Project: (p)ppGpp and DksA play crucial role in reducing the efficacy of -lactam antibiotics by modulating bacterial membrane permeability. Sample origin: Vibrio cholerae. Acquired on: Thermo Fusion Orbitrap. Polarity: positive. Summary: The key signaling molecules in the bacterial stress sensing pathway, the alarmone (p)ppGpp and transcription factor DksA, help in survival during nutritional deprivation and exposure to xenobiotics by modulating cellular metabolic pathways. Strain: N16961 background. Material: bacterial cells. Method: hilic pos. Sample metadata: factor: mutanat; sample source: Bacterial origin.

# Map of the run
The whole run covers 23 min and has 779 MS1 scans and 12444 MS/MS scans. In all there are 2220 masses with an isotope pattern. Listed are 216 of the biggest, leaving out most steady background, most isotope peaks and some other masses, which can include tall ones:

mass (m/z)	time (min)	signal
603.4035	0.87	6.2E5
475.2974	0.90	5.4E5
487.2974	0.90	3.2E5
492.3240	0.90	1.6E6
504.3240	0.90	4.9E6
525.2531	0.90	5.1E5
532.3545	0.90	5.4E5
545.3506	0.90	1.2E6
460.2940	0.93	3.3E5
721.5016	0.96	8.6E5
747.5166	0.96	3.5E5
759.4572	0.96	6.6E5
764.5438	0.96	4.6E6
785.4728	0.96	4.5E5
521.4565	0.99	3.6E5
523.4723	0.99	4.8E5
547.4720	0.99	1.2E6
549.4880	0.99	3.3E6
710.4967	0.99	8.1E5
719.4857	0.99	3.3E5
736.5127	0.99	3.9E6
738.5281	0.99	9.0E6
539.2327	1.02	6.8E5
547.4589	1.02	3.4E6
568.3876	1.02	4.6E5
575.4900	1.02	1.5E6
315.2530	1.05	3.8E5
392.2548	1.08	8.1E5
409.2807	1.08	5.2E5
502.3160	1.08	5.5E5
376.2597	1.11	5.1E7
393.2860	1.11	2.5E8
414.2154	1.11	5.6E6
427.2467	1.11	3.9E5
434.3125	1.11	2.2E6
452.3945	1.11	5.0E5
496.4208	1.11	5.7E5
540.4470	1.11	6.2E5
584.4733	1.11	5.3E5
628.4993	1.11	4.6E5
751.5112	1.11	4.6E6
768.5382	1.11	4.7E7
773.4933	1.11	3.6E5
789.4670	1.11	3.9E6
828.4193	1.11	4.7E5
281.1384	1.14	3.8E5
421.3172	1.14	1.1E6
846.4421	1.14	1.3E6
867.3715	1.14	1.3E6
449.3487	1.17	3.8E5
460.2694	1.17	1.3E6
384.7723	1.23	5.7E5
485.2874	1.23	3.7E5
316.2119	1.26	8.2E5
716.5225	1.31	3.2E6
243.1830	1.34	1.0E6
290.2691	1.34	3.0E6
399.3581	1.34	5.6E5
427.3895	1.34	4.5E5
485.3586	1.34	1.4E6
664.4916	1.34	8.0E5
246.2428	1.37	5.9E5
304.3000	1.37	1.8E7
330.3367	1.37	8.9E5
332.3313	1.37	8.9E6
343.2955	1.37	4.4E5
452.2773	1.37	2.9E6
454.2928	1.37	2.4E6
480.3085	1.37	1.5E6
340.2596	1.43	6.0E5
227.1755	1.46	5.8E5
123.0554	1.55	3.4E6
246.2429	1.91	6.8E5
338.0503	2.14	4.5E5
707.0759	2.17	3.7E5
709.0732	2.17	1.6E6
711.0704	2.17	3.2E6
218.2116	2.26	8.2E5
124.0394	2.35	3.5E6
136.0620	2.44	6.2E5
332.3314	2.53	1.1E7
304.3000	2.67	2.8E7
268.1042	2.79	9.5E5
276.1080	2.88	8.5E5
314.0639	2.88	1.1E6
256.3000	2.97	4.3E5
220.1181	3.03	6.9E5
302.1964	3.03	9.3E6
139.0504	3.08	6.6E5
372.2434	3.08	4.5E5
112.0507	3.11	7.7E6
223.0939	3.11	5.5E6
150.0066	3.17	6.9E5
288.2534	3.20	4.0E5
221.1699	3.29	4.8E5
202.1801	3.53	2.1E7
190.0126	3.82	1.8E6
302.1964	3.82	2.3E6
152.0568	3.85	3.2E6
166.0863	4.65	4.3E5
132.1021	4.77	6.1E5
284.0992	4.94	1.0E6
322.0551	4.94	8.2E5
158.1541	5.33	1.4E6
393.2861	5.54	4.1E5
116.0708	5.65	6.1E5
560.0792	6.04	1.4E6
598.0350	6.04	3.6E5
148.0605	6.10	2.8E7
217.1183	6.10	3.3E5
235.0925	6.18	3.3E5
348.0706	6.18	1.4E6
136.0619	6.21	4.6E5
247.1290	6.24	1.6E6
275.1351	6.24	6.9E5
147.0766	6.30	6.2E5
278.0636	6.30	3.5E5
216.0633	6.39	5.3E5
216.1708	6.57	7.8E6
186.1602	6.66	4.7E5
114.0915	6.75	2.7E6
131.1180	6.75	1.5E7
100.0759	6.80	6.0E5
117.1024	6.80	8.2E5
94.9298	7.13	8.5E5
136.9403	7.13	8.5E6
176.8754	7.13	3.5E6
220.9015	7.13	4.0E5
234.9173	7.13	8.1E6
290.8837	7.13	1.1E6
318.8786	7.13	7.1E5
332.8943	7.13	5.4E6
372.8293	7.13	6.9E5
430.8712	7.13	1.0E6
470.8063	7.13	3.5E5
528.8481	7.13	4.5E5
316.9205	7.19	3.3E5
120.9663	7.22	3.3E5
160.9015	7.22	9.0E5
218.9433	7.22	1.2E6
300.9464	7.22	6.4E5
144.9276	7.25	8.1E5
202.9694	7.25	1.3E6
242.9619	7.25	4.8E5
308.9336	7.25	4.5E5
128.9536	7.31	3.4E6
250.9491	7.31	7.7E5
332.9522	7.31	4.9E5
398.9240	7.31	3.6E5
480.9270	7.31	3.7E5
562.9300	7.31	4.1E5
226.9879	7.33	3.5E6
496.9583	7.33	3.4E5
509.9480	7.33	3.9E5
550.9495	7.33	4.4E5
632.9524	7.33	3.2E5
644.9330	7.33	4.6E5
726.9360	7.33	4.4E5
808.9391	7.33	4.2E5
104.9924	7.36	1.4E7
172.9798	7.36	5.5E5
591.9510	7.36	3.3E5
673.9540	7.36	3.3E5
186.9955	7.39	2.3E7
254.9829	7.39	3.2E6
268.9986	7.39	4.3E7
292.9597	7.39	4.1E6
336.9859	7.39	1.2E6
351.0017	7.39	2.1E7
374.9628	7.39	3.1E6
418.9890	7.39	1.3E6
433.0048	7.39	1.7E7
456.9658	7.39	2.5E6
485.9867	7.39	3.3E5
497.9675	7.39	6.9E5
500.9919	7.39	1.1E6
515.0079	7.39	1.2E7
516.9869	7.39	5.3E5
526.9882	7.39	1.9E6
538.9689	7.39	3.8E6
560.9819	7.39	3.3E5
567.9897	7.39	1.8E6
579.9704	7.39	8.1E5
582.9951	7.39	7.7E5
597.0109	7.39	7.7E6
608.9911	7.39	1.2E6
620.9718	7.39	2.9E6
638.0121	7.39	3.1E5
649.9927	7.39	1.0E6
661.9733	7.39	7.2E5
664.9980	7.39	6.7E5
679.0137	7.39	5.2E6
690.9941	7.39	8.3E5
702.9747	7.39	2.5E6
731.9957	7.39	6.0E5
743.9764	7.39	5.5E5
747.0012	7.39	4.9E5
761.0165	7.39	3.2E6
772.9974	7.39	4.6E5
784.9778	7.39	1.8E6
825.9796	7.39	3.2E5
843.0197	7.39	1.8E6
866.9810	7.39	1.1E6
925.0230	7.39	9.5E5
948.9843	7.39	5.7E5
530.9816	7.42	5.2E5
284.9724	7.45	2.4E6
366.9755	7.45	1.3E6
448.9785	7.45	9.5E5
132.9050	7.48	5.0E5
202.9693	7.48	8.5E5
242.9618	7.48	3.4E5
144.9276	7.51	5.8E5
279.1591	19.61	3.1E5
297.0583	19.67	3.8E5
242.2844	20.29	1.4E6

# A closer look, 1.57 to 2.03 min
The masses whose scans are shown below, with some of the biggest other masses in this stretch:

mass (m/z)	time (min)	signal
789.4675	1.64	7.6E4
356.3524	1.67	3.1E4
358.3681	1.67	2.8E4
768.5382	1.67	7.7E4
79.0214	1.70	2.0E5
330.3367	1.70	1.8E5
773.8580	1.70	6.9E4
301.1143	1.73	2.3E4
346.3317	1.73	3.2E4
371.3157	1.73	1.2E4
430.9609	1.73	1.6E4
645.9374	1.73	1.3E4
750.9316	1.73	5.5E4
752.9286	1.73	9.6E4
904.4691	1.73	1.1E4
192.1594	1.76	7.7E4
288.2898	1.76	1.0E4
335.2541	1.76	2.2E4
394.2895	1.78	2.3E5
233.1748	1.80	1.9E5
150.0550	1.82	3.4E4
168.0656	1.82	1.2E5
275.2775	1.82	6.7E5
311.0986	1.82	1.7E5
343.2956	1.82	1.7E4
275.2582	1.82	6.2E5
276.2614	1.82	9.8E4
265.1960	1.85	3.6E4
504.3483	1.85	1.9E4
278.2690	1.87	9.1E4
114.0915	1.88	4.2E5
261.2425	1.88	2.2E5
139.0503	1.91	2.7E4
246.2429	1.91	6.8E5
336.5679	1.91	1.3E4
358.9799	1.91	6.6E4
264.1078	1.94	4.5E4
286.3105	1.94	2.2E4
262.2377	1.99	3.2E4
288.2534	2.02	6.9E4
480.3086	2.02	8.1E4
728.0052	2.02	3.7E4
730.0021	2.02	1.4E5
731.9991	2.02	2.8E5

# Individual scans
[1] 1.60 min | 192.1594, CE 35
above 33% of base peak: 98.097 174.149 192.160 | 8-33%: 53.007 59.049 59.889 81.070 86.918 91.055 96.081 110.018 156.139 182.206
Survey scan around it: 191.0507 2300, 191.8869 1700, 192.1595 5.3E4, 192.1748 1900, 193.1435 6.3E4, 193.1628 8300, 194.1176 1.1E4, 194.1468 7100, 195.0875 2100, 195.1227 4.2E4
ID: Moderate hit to Triisopropanolamine, CC(O)CN(CC(C)O)CC(C)O; C9H21NO3 as [M+H]+. The formula is firmer than the structure.

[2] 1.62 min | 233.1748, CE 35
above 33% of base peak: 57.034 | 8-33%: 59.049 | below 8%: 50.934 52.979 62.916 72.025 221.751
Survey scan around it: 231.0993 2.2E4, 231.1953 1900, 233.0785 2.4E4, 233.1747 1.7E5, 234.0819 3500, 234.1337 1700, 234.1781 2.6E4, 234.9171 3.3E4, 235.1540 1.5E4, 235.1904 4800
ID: Peaks explained: 59.049 C3H7O+, 57.034 C3H5O+. The ion is C12H25O4+.
Chance of each structure for C12H26O5 [M+H-H2O]+:
0.13 Tetrapropylene glycol, CC(O)COC(C)COC(C)COC(C)CO
0.87 not listed

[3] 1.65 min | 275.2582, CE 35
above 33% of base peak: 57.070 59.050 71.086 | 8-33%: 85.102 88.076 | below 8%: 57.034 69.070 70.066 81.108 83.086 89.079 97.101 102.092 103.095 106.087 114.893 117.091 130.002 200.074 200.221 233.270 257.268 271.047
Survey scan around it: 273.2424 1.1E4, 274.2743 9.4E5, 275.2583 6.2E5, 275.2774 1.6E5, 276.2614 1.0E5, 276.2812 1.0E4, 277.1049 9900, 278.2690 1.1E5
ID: Likely formula C16H34O3 ([M+H]+, ion C16H35O3+).
Chance of each structure for C16H34O3 [M+H]+:
0.11 1-(1-decoxypropan-2-yloxy)propan-2-ol, CCCCCCCCCCOCC(C)OCC(C)O
0.08 CC(C)CCCC(C)CCOCC(C)OCC(C)O (in silico)
0.81 not listed

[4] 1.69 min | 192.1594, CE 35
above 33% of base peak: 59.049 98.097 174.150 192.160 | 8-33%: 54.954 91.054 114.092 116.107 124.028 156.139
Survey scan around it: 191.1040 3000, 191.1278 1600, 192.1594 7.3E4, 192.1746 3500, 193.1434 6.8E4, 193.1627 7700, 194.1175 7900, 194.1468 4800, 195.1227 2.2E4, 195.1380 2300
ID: Fragments: 174.150 C9H20NO2+, 156.139 C9H18NO+, 98.097 C6H12N+, 59.049 C3H7O+. Putatively Triisopropanolamine (C9H21NO3, [M+H]+): CC(O)CN(CC(C)O)CC(C)O

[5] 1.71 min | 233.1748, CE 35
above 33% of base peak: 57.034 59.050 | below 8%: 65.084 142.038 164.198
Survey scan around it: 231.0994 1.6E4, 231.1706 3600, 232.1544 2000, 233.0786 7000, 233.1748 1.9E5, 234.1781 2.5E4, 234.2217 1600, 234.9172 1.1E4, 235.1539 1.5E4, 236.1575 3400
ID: Fragments: 59.050 C3H7O+, 57.034 C3H5O+. Ion formula probably C12H25O4+.

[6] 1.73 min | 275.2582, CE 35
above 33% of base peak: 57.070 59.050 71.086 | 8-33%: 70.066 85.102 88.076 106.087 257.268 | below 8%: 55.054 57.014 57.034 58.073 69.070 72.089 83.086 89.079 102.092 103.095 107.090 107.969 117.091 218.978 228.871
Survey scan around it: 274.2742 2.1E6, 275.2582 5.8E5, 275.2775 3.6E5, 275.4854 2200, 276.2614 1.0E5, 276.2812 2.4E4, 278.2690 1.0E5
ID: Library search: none. Formula: undetermined.

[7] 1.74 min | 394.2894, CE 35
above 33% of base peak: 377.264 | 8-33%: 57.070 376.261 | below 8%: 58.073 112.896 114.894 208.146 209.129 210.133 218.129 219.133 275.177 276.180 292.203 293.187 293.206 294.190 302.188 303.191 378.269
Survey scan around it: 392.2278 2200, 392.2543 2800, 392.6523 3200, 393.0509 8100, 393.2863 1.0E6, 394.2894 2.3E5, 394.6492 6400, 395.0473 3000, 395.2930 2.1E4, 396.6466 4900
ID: Ion formula probably C21H37N4O3+. What was isolated is the M+1 isotope of that ion.

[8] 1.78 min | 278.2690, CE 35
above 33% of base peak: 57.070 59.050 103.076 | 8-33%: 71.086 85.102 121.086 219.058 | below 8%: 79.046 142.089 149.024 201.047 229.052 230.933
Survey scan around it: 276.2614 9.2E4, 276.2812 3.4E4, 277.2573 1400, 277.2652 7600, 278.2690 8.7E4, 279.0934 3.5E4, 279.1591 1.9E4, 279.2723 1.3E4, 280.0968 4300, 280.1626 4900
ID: Peaks explained: 121.086 C5H13O3+, 103.076 C5H11O2+, 85.102 C6H13+, 71.086 C5H11+, 59.050 C3H7O+, 57.070 C4H9+. Tentatively 1-[2-(2-methoxyethoxy)ethoxy]decane, CCCCCCCCCCOCCOCCOC or a related isomer (C15H32O3, [M+NH4]+). Class: Organooxygen compounds.

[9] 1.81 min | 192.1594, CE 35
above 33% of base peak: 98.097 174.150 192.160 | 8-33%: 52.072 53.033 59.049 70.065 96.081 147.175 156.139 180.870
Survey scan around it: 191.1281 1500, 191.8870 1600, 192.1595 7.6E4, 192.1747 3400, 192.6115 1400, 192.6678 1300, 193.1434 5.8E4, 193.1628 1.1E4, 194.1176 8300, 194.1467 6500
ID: [M+H]+ of C9H21NO3, probably Triisopropanolamine, CC(O)CN(CC(C)O)CC(C)O. Class: Organonitrogen compounds.
Chance of each structure for C9H21NO3 [M+H]+:
0.84 Triisopropanolamine, CC(O)CN(CC(C)O)CC(C)O
0.16 not listed

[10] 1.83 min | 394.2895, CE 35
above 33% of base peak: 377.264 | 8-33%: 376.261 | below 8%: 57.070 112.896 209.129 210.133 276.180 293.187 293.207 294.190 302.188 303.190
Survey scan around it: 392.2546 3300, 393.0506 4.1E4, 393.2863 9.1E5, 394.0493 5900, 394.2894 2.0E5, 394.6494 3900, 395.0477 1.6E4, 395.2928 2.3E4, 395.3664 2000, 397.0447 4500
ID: Ion formula probably C21H37N4O3+. What was isolated is the M+1 isotope of that ion.

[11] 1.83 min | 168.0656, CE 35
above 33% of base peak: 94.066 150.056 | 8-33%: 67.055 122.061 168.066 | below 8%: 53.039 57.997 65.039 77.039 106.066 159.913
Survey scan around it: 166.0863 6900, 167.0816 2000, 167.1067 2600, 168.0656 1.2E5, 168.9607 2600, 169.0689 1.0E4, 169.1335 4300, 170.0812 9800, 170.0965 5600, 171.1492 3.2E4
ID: Assigned product ions: 150.056 C8H8NO2+, 122.061 C7H8NO+, 106.066 C7H8N+, 94.066 C6H8N+, 67.055 C5H7+, 65.039 C5H5+. Likely formula C8H9NO3 ([M+H]+, ion C8H10NO3+). Class: Pyridines and derivatives.
Chance of each structure for C8H9NO3 [M+H]+:
0.15 Pyridoxal, Cc1ncc(CO)c(C=O)c1O
0.85 not listed

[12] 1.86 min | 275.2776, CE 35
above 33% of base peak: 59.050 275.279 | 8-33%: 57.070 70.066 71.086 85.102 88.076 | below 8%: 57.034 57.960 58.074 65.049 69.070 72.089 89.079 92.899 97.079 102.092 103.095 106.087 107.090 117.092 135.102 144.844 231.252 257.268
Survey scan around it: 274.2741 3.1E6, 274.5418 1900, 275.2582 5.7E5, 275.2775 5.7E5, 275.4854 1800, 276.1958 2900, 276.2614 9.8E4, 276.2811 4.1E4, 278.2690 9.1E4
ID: The ion is C16H36NO2+. What was isolated is the M+1 isotope of that ion. The spectrum may be mixed.

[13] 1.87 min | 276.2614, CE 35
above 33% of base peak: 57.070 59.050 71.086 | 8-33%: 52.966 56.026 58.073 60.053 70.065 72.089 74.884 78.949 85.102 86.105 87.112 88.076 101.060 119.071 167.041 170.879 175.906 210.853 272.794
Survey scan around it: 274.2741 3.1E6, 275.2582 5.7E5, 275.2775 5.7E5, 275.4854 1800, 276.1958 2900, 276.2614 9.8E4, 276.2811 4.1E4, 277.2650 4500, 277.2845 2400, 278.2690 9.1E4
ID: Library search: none. Formula: undetermined.

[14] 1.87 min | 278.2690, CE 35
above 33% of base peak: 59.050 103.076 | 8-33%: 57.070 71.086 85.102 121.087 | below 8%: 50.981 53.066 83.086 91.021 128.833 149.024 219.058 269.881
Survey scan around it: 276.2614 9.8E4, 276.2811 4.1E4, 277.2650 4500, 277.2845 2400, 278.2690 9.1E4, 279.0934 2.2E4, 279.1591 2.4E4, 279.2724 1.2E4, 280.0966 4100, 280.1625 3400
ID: Fragments: 121.087 C5H13O3+, 103.076 C5H11O2+, 85.102 C6H13+, 71.086 C5H11+, 59.050 C3H7O+, 57.070 C4H9+. Tentatively 1-[2-(2-methoxyethoxy)ethoxy]decane, CCCCCCCCCCOCCOCCOC or a related isomer (C15H32O3, [M+NH4]+). Class: Organooxygen compounds.

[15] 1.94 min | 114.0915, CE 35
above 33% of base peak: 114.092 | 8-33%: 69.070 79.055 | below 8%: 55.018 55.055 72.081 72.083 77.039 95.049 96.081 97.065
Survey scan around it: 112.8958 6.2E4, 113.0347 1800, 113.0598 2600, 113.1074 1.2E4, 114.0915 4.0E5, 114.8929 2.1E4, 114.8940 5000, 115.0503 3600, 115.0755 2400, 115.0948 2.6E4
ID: The ion is C6H12NO+.

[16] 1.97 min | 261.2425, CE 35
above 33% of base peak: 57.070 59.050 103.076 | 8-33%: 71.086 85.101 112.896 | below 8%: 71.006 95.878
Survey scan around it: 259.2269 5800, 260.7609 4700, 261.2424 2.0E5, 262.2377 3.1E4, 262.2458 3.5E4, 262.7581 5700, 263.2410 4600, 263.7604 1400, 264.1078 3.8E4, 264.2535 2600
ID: Fragment formulas: 103.076 C5H11O2+, 71.086 C5H11+, 59.050 C3H7O+, 57.070 C4H9+. Likely formula C15H32O3 ([M+H]+, ion C15H33O3+). Class: Organooxygen compounds.
Chance of each structure for C15H32O3 [M+H]+:
0.45 1-[2-(2-methoxyethoxy)ethoxy]decane, CCCCCCCCCCOCCOCCOC
0.55 not listed

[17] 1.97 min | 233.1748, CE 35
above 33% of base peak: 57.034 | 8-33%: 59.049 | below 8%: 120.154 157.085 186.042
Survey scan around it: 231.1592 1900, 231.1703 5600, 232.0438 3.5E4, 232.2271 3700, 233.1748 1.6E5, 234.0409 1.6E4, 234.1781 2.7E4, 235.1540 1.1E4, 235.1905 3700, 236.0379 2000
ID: Assigned ions: 59.049 C3H7O+, 57.034 C3H5O+. The ion is C12H25O4+.

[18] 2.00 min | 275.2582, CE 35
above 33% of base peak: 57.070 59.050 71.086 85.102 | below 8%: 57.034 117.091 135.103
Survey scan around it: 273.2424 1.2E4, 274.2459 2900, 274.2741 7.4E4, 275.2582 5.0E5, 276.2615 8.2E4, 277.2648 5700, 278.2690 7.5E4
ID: Likely formula C16H34O3 ([M+H]+, ion C16H35O3+).
Chance of each structure for C16H34O3 [M+H]+:
0.11 1-(1-decoxypropan-2-yloxy)propan-2-ol, CCCCCCCCCCOCC(C)OCC(C)O
0.08 CC(C)CCCC(C)CCOCC(C)OCC(C)O (in silico)
0.81 not listed

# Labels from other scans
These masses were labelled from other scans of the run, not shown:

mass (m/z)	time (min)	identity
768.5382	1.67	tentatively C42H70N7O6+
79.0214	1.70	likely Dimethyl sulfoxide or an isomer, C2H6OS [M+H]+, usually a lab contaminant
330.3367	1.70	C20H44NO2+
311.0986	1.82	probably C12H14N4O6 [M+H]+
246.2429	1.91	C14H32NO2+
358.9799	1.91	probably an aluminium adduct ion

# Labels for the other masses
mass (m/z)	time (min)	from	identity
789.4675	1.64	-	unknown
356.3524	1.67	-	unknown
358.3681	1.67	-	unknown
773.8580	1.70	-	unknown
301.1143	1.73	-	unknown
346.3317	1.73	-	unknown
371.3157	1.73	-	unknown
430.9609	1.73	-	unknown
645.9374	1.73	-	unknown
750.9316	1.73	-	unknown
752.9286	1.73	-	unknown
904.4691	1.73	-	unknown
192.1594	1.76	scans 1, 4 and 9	putatively Triisopropanolamine, C9H21NO3 [M+H]+, usually a lab contaminant
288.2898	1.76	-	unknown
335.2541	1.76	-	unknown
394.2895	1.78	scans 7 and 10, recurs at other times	perhaps an isotope peak of C21H37N4O3+ (perhaps background, or a peak's tail)
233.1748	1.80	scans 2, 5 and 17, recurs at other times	C12H25O4+ (perhaps background, or a peak's tail)
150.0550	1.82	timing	probably [M+H-H2O]+ of the molecule that gives 168.0656 (C8H9NO3)
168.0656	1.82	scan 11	probably C8H9NO3 [M+H]+
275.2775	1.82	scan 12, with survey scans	probably an isotope peak of 274.2742
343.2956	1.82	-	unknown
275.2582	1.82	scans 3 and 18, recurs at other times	probably C16H34O3 [M+H]+ (perhaps background, or a peak's tail)
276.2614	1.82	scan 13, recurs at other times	unknown (perhaps background, or a peak's tail)
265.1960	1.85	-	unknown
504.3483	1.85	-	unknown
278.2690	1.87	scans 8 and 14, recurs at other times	tentatively 1-[2-(2-methoxyethoxy)ethoxy]decane or an isomer, C15H32O3 [M+NH4]+, usually a lab contaminant (perhaps background, or a peak's tail)
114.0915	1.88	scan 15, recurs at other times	C6H12NO+ (perhaps background, or a peak's tail)
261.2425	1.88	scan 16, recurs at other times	probably C15H32O3 [M+H]+ (perhaps background, or a peak's tail)
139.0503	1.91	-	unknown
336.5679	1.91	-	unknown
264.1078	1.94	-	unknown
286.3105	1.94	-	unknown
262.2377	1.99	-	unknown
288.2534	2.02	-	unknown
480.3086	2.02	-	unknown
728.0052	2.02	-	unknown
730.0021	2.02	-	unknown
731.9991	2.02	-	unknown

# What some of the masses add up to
- At 1.82 min, 2 masses probably come from one molecule, C8H9NO3: 168.0656 [M+H]+ and 150.0550 [M+H-H2O]+.